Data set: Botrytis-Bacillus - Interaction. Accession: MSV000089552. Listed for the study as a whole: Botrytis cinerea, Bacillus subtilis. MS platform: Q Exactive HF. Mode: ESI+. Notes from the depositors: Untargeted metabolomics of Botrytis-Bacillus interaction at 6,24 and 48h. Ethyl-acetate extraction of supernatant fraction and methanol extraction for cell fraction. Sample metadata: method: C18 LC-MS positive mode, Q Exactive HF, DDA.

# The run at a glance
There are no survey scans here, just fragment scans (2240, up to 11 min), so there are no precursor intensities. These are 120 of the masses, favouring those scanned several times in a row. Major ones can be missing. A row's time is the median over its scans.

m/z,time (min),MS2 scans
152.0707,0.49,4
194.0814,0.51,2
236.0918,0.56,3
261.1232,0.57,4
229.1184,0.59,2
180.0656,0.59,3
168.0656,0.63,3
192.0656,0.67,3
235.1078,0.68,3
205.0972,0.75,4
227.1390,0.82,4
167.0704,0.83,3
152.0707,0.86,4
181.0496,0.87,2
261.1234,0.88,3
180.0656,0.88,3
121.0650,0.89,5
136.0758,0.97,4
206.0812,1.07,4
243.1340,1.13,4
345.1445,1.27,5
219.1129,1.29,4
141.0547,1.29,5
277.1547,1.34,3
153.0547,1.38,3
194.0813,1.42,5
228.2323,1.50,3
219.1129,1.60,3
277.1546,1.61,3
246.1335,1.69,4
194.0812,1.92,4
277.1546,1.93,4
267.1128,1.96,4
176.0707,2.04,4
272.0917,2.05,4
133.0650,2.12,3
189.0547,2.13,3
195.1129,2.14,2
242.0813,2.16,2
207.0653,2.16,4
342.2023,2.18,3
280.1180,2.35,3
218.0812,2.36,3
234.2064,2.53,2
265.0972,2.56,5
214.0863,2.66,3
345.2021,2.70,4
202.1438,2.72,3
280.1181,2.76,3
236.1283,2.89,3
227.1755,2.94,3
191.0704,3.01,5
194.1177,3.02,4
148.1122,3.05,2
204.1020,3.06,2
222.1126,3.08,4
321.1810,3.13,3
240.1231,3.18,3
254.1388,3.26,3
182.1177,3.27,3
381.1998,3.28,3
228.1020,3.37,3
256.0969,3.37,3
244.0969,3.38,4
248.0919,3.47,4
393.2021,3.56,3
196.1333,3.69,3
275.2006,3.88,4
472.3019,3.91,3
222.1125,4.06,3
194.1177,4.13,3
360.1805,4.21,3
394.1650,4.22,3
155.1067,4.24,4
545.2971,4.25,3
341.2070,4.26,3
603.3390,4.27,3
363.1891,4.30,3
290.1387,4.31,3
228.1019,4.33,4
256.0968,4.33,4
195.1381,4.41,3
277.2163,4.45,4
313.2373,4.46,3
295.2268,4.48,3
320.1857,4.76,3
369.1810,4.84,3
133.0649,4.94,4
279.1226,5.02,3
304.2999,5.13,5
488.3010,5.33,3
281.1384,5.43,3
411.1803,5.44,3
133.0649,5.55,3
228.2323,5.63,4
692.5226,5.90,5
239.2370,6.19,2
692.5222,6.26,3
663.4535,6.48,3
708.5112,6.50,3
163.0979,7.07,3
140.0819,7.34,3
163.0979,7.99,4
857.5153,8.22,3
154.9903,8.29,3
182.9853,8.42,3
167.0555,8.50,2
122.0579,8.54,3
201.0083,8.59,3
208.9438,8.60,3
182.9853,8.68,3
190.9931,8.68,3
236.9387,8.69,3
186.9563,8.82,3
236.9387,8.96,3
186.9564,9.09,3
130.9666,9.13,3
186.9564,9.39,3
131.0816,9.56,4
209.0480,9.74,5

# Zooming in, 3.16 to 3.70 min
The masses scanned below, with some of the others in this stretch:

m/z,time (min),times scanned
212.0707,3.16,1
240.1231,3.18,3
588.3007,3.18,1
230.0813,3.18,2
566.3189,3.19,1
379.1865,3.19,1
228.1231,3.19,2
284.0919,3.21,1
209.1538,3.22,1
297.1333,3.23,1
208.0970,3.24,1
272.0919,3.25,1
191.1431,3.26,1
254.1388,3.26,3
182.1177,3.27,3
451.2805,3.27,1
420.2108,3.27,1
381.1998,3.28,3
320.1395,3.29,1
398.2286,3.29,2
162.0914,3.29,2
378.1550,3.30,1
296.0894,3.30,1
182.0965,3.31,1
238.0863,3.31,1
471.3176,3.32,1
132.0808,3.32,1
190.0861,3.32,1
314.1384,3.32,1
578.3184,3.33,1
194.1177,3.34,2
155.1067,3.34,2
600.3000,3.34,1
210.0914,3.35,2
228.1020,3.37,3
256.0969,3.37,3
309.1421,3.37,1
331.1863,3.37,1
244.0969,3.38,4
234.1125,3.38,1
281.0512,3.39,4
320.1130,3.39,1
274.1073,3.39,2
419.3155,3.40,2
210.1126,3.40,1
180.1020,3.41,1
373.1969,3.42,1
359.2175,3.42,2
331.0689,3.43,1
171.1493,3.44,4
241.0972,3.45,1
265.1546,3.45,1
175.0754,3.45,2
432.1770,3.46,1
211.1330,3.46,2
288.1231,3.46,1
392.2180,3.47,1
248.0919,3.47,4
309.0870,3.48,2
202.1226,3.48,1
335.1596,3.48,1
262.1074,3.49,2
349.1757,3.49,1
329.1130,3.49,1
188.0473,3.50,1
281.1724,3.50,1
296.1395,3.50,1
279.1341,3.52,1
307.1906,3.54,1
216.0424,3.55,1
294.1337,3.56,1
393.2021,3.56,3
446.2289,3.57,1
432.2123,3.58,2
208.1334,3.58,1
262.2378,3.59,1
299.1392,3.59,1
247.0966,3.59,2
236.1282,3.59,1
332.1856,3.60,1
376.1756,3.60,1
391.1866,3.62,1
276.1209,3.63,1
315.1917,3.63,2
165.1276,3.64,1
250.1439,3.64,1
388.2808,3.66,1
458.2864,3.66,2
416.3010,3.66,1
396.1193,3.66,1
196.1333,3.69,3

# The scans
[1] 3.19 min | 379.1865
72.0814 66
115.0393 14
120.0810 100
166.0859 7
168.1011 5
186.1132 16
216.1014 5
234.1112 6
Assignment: Likely formula C19H26N2O6 ([M+H]+, ion C19H27N2O6+). Confidence 0.99. Likely class: Carboxylic acids and derivatives.
Peak assignments:
m/z 72.0814 C4H10N+
m/z 115.0393 C5H7O3+
m/z 120.0810 C8H10N+
m/z 166.0859 C9H12NO2+
m/z 186.1132 C9H16NO3+
Candidates for C19H26N2O6 [M+H]+, with the chance of each:
CC(C)C(NC(=O)C(Cc1ccccc1)NC(=O)CCCC(=O)O)C(=O)O (in silico): 12%
none of these: 88%

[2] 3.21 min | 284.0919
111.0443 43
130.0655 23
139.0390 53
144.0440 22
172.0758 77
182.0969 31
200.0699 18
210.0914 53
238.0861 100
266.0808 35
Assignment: Likely formula C16H13NO4 ([M+H]+, ion C16H14NO4+). Confidence 0.95. Likely class: Indoles and derivatives.
Peak assignments:
m/z 111.0443 C6H7O2+
m/z 130.0655 C9H8N+
m/z 139.0390 C7H7O3+
m/z 144.0440 C9H6NO+
m/z 172.0758 C11H10NO+
m/z 182.0969 C13H12N+
m/z 210.0914 C14H12NO+ loss of C2H2O3
m/z 238.0861 C15H12NO2+ loss of CH2O2

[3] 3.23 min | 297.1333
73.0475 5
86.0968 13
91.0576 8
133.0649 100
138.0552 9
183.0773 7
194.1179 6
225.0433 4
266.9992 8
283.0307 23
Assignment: Fragments with one fitting formula: 138.0552 C7H8NO2+, 133.0649 C9H9O+, 86.0968 C5H12N+.

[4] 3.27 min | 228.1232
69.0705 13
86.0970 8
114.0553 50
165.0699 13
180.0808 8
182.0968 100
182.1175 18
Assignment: Composition C11H18NO4+; not identified further.

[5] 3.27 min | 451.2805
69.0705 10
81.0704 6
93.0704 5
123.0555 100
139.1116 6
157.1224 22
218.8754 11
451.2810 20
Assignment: Likely formula C24H39N2O6 ([M]+, ion C24H39N2O6+). Confidence 0.72.
Peak assignments:
m/z 69.0705 C5H9+
m/z 81.0704 C6H9+
m/z 93.0704 C7H9+
m/z 123.0555 C6H7N2O+
m/z 139.1116 C9H15O+
m/z 157.1224 C9H17O2+
m/z 451.2810 C24H39N2O6+ precursor

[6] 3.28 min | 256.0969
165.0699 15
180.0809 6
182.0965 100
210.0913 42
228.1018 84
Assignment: Likely formula C15H13NO3 ([M+H]+, ion C15H14NO3+). Confidence 0.80.
Peak assignments:
m/z 165.0699 C13H9+ loss of C2H5NO3
m/z 180.0809 C13H10N+ loss of C2H4O3
m/z 182.0965 C13H12N+ loss of C2H2O3
m/z 210.0913 C14H12NO+ loss of CH2O2
m/z 228.1018 C14H14NO2+ loss of CO
Candidates for C15H13NO3 [M+H]+, with the chance of each:
O=Cc1ccc2n1C(Cc1ccccc1)C(=O)OC2: 31%
none of these: 69%

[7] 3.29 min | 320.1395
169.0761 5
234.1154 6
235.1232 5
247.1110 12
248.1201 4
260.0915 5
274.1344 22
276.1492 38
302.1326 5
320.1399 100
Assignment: Likely formula C19H17N3O2 ([M+H]+, ion C19H18N3O2+). Confidence 0.71.
Peak assignments:
m/z 169.0761 C11H9N2+
m/z 234.1154 C16H14N2+•
m/z 235.1232 C16H15N2+ loss of C3H3NO2
m/z 247.1110 C16H13N3+•
m/z 248.1201 C18H16O+•
m/z 274.1344 C18H16N3+ loss of CH2O2
m/z 320.1399 C19H18N3O2+ precursor

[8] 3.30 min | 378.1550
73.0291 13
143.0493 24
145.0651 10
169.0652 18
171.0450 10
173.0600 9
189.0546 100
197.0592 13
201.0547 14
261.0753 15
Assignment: Ion formula probably C19H24NO7+. Confidence 0.80.
Peak assignments:
m/z 73.0291 C3H5O2+
m/z 143.0493 C10H7O+
m/z 145.0651 C10H9O+
m/z 169.0652 C12H9O+
m/z 171.0450 C11H7O2+
m/z 173.0600 C11H9O2+
m/z 189.0546 C11H9O3+
m/z 201.0547 C12H9O3+
Candidates for C19H20O7 [M+NH4]+, with the chance of each:
C=C(C)C(OC(C)=O)C(OC(C)=O)c1c(OC)ccc2ccc(=O)oc12: 43%
none of these: 57%

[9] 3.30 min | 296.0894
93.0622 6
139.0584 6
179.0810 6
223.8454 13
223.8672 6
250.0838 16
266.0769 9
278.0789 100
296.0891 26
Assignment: Composition C15H15NNaO4+; not identified further. Another ion of the same compound would help confirm this. Confidence 0.98.
Peak assignments:
m/z 250.0838 C14H13NNaO2+ loss of CH2O2
m/z 278.0789 C15H13NNaO3+ loss of H2O
m/z 296.0891 C15H15NNaO4+ precursor

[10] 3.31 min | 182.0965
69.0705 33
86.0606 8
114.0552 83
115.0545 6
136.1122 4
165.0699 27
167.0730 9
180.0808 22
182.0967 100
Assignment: Likely formula C13H11N ([M+H]+, ion C13H12N+).

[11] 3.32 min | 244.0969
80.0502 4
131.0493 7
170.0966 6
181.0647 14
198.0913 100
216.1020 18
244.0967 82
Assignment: Likely formula C14H13NO3 ([M+H]+, ion C14H14NO3+). Confidence 0.84.
Peak assignments:
m/z 80.0502 C5H6N+
m/z 131.0493 C9H7O+
m/z 170.0966 C12H12N+ loss of C2H2O3
m/z 181.0647 C13H9O+ loss of CH5NO2
m/z 198.0913 C13H12NO+ loss of CH2O2
m/z 216.1020 C13H14NO2+ loss of CO
m/z 244.0967 C14H14NO3+ precursor

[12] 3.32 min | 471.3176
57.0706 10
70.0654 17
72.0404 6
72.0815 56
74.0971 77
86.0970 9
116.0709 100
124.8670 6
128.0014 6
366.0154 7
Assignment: Fragments with one fitting formula: 116.0709 C5H10NO2+, 86.0970 C5H12N+, 74.0971 C4H12N+, 70.0654 C4H8N+. Often a marker: 70.0654 (proline immonium); isomers are possible.

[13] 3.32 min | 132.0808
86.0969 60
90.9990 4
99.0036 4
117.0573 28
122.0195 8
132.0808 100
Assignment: Composition C9H10N+; not identified further.

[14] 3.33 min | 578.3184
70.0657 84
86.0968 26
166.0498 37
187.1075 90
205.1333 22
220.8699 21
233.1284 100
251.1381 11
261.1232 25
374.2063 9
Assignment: Ion formula probably C28H44N5O8+. Confidence 0.51.
Peak assignments:
m/z 70.0657 C4H8N+
m/z 86.0968 C5H12N+
m/z 166.0498 C8H8NO3+
m/z 187.1075 C8H15N2O3+
m/z 205.1333 C12H17N2O+
m/z 233.1284 C13H17N2O2+
m/z 251.1381 C11H17N5O2+•
m/z 261.1232 C14H17N2O3+

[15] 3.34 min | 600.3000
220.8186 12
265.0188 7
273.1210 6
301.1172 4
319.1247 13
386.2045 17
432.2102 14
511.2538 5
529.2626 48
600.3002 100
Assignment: Ion formula probably C28H43N5NaO8+. Confidence 0.51.
Peak assignments:
m/z 265.0188 C7H6N4NaO6+
m/z 301.1172 C14H18N2NaO4+
m/z 386.2045 C16H28N5O6+
m/z 432.2102 C17H30N5O8+
m/z 511.2538 C25H36N4NaO6+ loss of C3H7NO2
m/z 600.3002 C28H43N5NaO8+ precursor

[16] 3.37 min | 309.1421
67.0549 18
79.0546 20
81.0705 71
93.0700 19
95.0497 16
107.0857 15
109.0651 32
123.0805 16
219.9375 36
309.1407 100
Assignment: Fragments with one fitting formula: 123.0805 C8H11O+, 109.0651 C7H9O+, 107.0857 C8H11+, 95.0497 C6H7O+, 93.0700 C7H9+, 81.0705 C6H9+, 79.0546 C6H7+, 67.0549 C5H7+.

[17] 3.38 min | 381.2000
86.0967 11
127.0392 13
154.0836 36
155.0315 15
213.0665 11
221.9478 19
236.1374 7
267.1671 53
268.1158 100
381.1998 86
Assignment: Likely formula C17H30N2O6 ([M+Na]+, ion C17H30N2NaO6+). Confidence 0.96. Likely class: Carboxylic acids and derivatives.
Peak assignments:
m/z 86.0967 C5H12N+
m/z 127.0392 C6H7O3+
m/z 154.0836 C6H13NNaO2+
m/z 155.0315 C5H8NaO4+
m/z 268.1158 C11H19NNaO5+
m/z 381.1998 C17H30N2NaO6+ precursor
Candidates for C17H30N2O6 [M+Na]+, with the chance of each:
CC(C)CC(NC(=O)C(CC(C)C)NC(=O)CCCC(=O)O)C(=O)O (in silico): 14%
CCC(C)C(NC(=O)C(CC(C)C)NC(=O)CCCC(=O)O)C(=O)O (in silico): 3%
none of these: 83%

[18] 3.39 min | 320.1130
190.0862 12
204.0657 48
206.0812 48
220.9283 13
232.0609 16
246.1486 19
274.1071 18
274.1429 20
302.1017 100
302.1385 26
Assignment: Likely formula C16H17NO6 ([M+H]+, ion C16H18NO6+).

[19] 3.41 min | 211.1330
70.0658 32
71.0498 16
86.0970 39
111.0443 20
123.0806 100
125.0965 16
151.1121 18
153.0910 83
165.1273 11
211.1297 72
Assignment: Mass differences fit CH2O2 to 165.1273, C2H4O2 to 151.1121. Fragments with one fitting formula: 151.1121 C10H15O+, 125.0965 C8H13O+, 123.0806 C8H11O+, 111.0443 C6H7O2+, 86.0970 C5H12N+, 71.0498 C4H7O+. Often a marker: 86.0970 (leucine or isoleucine immonium); isomers are possible.

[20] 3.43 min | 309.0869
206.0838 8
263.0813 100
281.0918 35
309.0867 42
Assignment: [M+H]+ of C17H12N2O4, probably Flazin, O=C(O)c1cc2c([nH]c3ccccc32)c(-c2ccc(CO)o2)n1. Confidence 0.76.
Peak assignments:
m/z 263.0813 C16H11N2O2+ loss of CH2O2
m/z 309.0867 C17H13N2O4+ precursor
Candidates for C17H12N2O4 [M+H]+, with the chance of each:
Flazin, O=C(O)c1cc2c([nH]c3ccccc32)c(-c2ccc(CO)o2)n1: 76%
none of these: 24%

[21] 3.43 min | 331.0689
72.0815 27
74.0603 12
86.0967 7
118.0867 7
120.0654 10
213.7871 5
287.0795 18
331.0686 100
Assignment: Comes out with scan 20, and the two masses fit one molecule, C17H12N2O4, as [M+H]+ there and [M+Na]+ here. That would make the ion C17H12N2NaO4+.

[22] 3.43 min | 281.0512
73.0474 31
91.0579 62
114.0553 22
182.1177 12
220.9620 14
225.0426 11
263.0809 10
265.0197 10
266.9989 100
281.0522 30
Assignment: Reads as siloxane background ion. Confidence 0.95.

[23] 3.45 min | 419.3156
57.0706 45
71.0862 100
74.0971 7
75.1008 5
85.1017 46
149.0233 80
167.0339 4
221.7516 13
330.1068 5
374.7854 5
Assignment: Likely formula C26H42O4 ([M+H]+, ion C26H43O4+). Confidence 0.97. Likely class: Benzene and substituted derivatives.
Peak assignments:
m/z 57.0706 C4H9+
m/z 71.0862 C5H11+
m/z 85.1017 C6H13+
m/z 149.0233 C8H5O3+
m/z 167.0339 C8H7O4+

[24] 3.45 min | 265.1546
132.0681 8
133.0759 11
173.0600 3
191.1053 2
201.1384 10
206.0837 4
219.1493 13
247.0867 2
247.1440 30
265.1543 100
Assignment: Likely formula C14H20N2O3 ([M+H]+, ion C14H21N2O3+). Confidence 0.90.
Peak assignments:
m/z 132.0681 C8H8N2+•
m/z 133.0759 C8H9N2+
m/z 173.0600 C11H9O2+
m/z 201.1384 C13H17N2+ loss of CH2O2 + H2O
m/z 219.1493 C13H19N2O+ loss of CH2O2
m/z 247.1440 C14H19N2O2+ loss of H2O
m/z 265.1543 C14H21N2O3+ precursor

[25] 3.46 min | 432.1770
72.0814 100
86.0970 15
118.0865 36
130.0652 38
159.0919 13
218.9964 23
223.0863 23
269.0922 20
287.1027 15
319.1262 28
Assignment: Fragments with one fitting formula: 159.0919 C10H11N2+, 130.0652 C9H8N+, 118.0865 C5H12NO2+, 86.0970 C5H12N+, 72.0814 C4H10N+. Often a marker: 130.0652 (indole methylene); isomers are possible.

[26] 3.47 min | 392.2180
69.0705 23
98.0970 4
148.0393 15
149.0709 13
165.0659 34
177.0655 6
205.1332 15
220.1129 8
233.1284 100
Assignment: Ion formula probably C20H30N3O5+. Confidence 0.77. Likely class: Carboxylic acids and derivatives.
Peak assignments:
m/z 69.0705 C5H9+
m/z 98.0970 C6H12N+
m/z 148.0393 C8H6NO2+
m/z 149.0709 C8H9N2O+
m/z 165.0659 C8H9N2O2+
m/z 177.0655 C9H9N2O2+
m/z 205.1332 C12H17N2O+
m/z 233.1284 C13H17N2O2+

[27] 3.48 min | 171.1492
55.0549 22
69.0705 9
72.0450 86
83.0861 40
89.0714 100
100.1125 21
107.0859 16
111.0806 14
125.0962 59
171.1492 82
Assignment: Likely formula C9H18N2O ([M+H]+, ion C9H19N2O+). Confidence 0.86.
Peak assignments:
m/z 55.0549 C4H7+
m/z 69.0705 C5H9+
m/z 72.0450 C3H6NO+ loss of C6H13N
m/z 83.0861 C6H11+ loss of C3H8N2O
m/z 89.0714 C3H9N2O+ loss of C6H10
m/z 100.1125 C6H14N+ loss of C3H5NO
m/z 107.0859 C8H11+
m/z 111.0806 C7H11O+ loss of C2H8N2
m/z 125.0962 C8H13O+ loss of CH6N2
m/z 171.1492 C9H19N2O+ precursor
Candidates for C9H18N2O [M+H]+, with the chance of each:
3-Cyclohexyl-1,1-dimethylurea, CN(C)C(=O)NC1CCCCC1: 46%
none of these: 54%

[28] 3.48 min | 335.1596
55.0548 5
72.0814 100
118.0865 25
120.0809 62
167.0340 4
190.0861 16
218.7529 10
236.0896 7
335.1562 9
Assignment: Ion formula probably C17H23N2O5+. Confidence 0.66.
Peak assignments:
m/z 55.0548 C4H7+
m/z 72.0814 C4H10N+
m/z 118.0865 C5H12NO2+
m/z 120.0809 C8H10N+
m/z 167.0340 C8H7O4+
m/z 190.0861 C11H12NO2+

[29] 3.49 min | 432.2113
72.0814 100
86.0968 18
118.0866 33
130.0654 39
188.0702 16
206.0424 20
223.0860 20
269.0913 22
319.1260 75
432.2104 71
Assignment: Fragments with one fitting formula: 130.0654 C9H8N+, 118.0866 C5H12NO2+, 86.0968 C5H12N+, 72.0814 C4H10N+. Often a marker: 130.0654 (indole methylene), 86.0968 (leucine or isoleucine immonium); isomers are possible.

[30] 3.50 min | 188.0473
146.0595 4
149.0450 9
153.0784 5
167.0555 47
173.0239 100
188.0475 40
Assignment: Composition C8H11ClNO2+; not identified further. Possibly formed in the source. Confidence 0.96.
Peak assignments:
m/z 173.0239 C7H8ClNO2+•
m/z 188.0475 C8H11ClNO2+ precursor

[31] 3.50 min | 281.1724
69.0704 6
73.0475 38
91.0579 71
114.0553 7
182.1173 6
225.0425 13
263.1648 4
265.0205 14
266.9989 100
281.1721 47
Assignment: Reads as siloxane background ion. Confidence 0.95.

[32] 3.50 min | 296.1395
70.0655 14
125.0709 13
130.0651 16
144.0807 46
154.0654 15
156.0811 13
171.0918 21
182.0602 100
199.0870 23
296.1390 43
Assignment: Likely formula C17H17N3O2 ([M+H]+, ion C17H18N3O2+). Confidence 0.97.
Peak assignments:
m/z 70.0655 C4H8N+
m/z 125.0709 C6H9N2O+
m/z 130.0651 C9H8N+
m/z 144.0807 C10H10N+
m/z 154.0654 C11H8N+
m/z 156.0811 C11H10N+
m/z 171.0918 C11H11N2+
m/z 182.0602 C12H8NO+
m/z 199.0870 C12H11N2O+ loss of C5H7NO
m/z 296.1390 C17H18N3O2+ precursor
Candidates for C17H17N3O2 [M+H]+, with the chance of each:
O=C1C2Cc3c([nH]c4ccccc34)CN2C(=O)C2CCCN12: 48%
Cc1[nH]c2ccccc2c1C=C1NC(=O)C2CCCN2C1=O: 5%
O=C1C2Cc3c([nH]c4ccccc34)CN2C(=O)CN1C1CC1: 4%
none of these: 43%

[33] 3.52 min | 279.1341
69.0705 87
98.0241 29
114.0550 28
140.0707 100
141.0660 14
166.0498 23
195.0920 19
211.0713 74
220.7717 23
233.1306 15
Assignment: Composition C14H19N2O4+; not identified further. Confidence 0.97.
Peak assignments:
m/z 69.0705 C5H9+
m/z 98.0241 C4H4NO2+
m/z 114.0550 C5H8NO2+
m/z 140.0707 C7H10NO2+
m/z 141.0660 C6H9N2O2+
m/z 166.0498 C8H8NO3+
m/z 195.0920 C13H11N2+
m/z 211.0713 C9H11N2O4+ loss of C5H8

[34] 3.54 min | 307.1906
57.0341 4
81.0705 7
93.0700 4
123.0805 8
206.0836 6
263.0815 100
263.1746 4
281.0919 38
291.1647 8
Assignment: Ion formula probably C18H27O4+. Another ion of the same compound would help confirm this. Much of the strong signal is not assigned to this ion.

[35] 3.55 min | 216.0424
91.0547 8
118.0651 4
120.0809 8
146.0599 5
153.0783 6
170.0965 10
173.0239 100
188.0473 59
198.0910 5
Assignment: Tentatively N-(4-chloro-2,5-dimethoxyphenyl)formamide, COc1cc(NC=O)c(OC)cc1Cl or a related isomer (C9H10ClNO3, [M+H]+). Confidence 0.50. Likely class: Benzene and substituted derivatives.
Peak assignments:
m/z 91.0547 C7H7+
m/z 118.0651 C8H8N+ loss of CH3ClO3
m/z 120.0809 C8H10N+ loss of CHClO3
m/z 146.0599 C9H8NO+
m/z 173.0239 C7H8ClNO2+•
m/z 188.0473 C8H11ClNO2+ loss of CO
Candidates for C9H10ClNO3 [M+H]+, with the chance of each:
N-(4-chloro-2,5-dimethoxyphenyl)formamide, COc1cc(NC=O)c(OC)cc1Cl: 34%
none of these: 66%

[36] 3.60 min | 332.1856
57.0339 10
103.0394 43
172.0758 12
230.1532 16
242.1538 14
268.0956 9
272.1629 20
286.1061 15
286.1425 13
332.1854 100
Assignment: Ion formula probably C19H26NO4+. Confidence 0.58.
Peak assignments:
m/z 57.0339 C3H5O+
m/z 103.0394 C4H7O3+
m/z 172.0758 C11H10NO+
m/z 242.1538 C16H20NO+ loss of C3H6O3
m/z 332.1854 C19H26NO4+ precursor

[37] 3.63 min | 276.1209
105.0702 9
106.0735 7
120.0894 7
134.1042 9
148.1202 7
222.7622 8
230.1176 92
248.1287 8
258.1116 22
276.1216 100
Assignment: Composition C13H19NNaO4+; not identified further. Another ion of the same compound would help confirm this.

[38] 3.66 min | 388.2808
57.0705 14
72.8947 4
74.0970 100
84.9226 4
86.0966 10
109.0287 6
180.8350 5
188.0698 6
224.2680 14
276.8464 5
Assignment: Tentative formulas, best first: C19H38N3O5+, score 0.53. The first would be C19H37N3O5 as [M+H]+. Assuming C19H38N3O5+: fragments: 109.0287 C6H5O2+, 86.0966 C5H12N+, 74.0970 C4H12N+, 57.0705 C4H9+.

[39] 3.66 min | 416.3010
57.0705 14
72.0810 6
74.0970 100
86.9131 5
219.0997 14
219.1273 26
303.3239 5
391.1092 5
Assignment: Ion formula probably C22H42NO6+. Confidence 0.50.
Peak assignments:
m/z 57.0705 C4H9+
m/z 72.0810 C4H10N+
m/z 74.0970 C4H12N+

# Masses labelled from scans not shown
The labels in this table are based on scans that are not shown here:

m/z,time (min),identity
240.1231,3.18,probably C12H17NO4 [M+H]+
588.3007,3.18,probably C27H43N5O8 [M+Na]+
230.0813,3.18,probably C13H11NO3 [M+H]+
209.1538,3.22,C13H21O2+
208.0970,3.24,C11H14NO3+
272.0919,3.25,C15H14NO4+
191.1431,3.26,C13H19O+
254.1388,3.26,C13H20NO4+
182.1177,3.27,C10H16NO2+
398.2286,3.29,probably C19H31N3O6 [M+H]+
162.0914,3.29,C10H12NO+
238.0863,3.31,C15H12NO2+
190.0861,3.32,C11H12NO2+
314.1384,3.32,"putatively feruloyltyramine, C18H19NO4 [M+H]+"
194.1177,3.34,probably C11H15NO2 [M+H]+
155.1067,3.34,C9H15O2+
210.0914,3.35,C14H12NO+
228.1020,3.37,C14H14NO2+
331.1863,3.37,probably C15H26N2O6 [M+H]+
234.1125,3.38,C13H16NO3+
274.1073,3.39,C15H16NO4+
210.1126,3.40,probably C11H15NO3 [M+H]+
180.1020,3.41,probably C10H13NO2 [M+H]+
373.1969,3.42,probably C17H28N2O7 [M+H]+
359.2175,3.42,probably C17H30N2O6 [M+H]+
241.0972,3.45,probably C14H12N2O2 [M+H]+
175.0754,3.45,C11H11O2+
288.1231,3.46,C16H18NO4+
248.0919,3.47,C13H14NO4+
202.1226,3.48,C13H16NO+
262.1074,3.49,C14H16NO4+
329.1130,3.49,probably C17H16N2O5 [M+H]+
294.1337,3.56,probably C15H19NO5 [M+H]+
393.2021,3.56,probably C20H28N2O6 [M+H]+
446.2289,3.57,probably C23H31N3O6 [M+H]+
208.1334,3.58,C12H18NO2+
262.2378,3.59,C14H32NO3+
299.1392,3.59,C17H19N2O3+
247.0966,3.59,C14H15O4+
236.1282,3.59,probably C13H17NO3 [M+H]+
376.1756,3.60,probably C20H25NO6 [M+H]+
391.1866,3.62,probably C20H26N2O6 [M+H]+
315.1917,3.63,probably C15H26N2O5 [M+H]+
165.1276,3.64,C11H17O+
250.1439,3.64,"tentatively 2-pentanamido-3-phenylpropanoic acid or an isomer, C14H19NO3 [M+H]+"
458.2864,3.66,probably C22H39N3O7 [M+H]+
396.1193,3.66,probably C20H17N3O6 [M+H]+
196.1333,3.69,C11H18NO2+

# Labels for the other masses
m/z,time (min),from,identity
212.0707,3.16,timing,probably [M+H-H2O]+ of the molecule that gives 230.0813 (C13H11NO3)
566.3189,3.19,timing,probably [M+H]+ of the molecule that gives 588.3007 (C27H43N5O8)
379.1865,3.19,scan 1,probably C19H26N2O6 [M+H]+
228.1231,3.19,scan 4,probably C11H18NO4+
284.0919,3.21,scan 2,probably C16H13NO4 [M+H]+
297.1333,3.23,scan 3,unassigned
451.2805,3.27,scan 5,probably C24H39N2O6 [M]+
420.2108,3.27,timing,probably [M+Na]+ of the molecule that gives 398.2286 (C19H31N3O6)
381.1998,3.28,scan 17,probably C17H30N2O6 [M+Na]+
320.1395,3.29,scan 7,probably C19H17N3O2 [M+H]+
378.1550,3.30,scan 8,tentatively C19H24NO7+
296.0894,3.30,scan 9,probably C15H15NNaO4+
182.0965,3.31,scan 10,probably C13H11N [M+H]+
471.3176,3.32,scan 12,unassigned
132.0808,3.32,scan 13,probably C9H10N+
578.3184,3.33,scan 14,tentatively C28H44N5O8+
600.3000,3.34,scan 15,tentatively C28H43N5NaO8+
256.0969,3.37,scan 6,probably C15H13NO3 [M+H]+
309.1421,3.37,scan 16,unassigned
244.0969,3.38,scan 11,probably C14H13NO3 [M+H]+
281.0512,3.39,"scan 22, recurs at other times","probably a siloxane background ion (perhaps background, or a peak's tail)"
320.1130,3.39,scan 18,probably C16H17NO6 [M+H]+
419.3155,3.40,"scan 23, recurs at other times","probably C26H42O4 [M+H]+ (perhaps background, or a peak's tail)"
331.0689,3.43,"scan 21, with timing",probably [M+Na]+ of the molecule that gives 309.0870 (likely Flazin)
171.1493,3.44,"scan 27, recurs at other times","probably C9H18N2O [M+H]+ (perhaps background, or a peak's tail)"
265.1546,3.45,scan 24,probably C14H20N2O3 [M+H]+
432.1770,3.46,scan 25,unassigned
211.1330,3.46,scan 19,unassigned
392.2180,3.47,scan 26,tentatively C20H30N3O5+
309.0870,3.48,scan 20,"likely Flazin, C17H12N2O4 [M+H]+"
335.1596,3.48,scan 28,tentatively C17H23N2O5+
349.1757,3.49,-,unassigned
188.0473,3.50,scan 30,probably C8H11ClNO2+
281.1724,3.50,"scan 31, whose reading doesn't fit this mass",unassigned
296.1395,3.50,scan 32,probably C17H17N3O2 [M+H]+
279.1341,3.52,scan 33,C14H19N2O4+
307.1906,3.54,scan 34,tentatively C18H27O4+ (the spectrum may be mixed)
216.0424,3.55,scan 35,"tentatively N-(4-chloro-2,5-dimethoxyphenyl)formamide or an isomer, C9H10ClNO3 [M+H]+"
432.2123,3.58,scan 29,unassigned
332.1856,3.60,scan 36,tentatively C19H26NO4+
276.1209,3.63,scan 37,probably C13H19NNaO4+
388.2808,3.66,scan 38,unassigned
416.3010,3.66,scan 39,tentatively C22H42NO6+

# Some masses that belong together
- At 3.18 min, 2 masses probably come from one molecule, C27H43N5O8: 588.3007 [M+Na]+ and 566.3189 [M+H]+.
- At 3.18 min, 2 masses probably come from one molecule, C13H11NO3: 230.0813 [M+H]+ and 212.0707 [M+H-H2O]+.
- At 3.29 min, 2 masses probably come from one molecule, C19H31N3O6: 398.2286 [M+H]+ and 420.2108 [M+Na]+.
- At 3.48 min, 2 masses probably come from one molecule, likely Flazin (C17H12N2O4): 309.0870 [M+H]+ and 331.0689 [M+Na]+.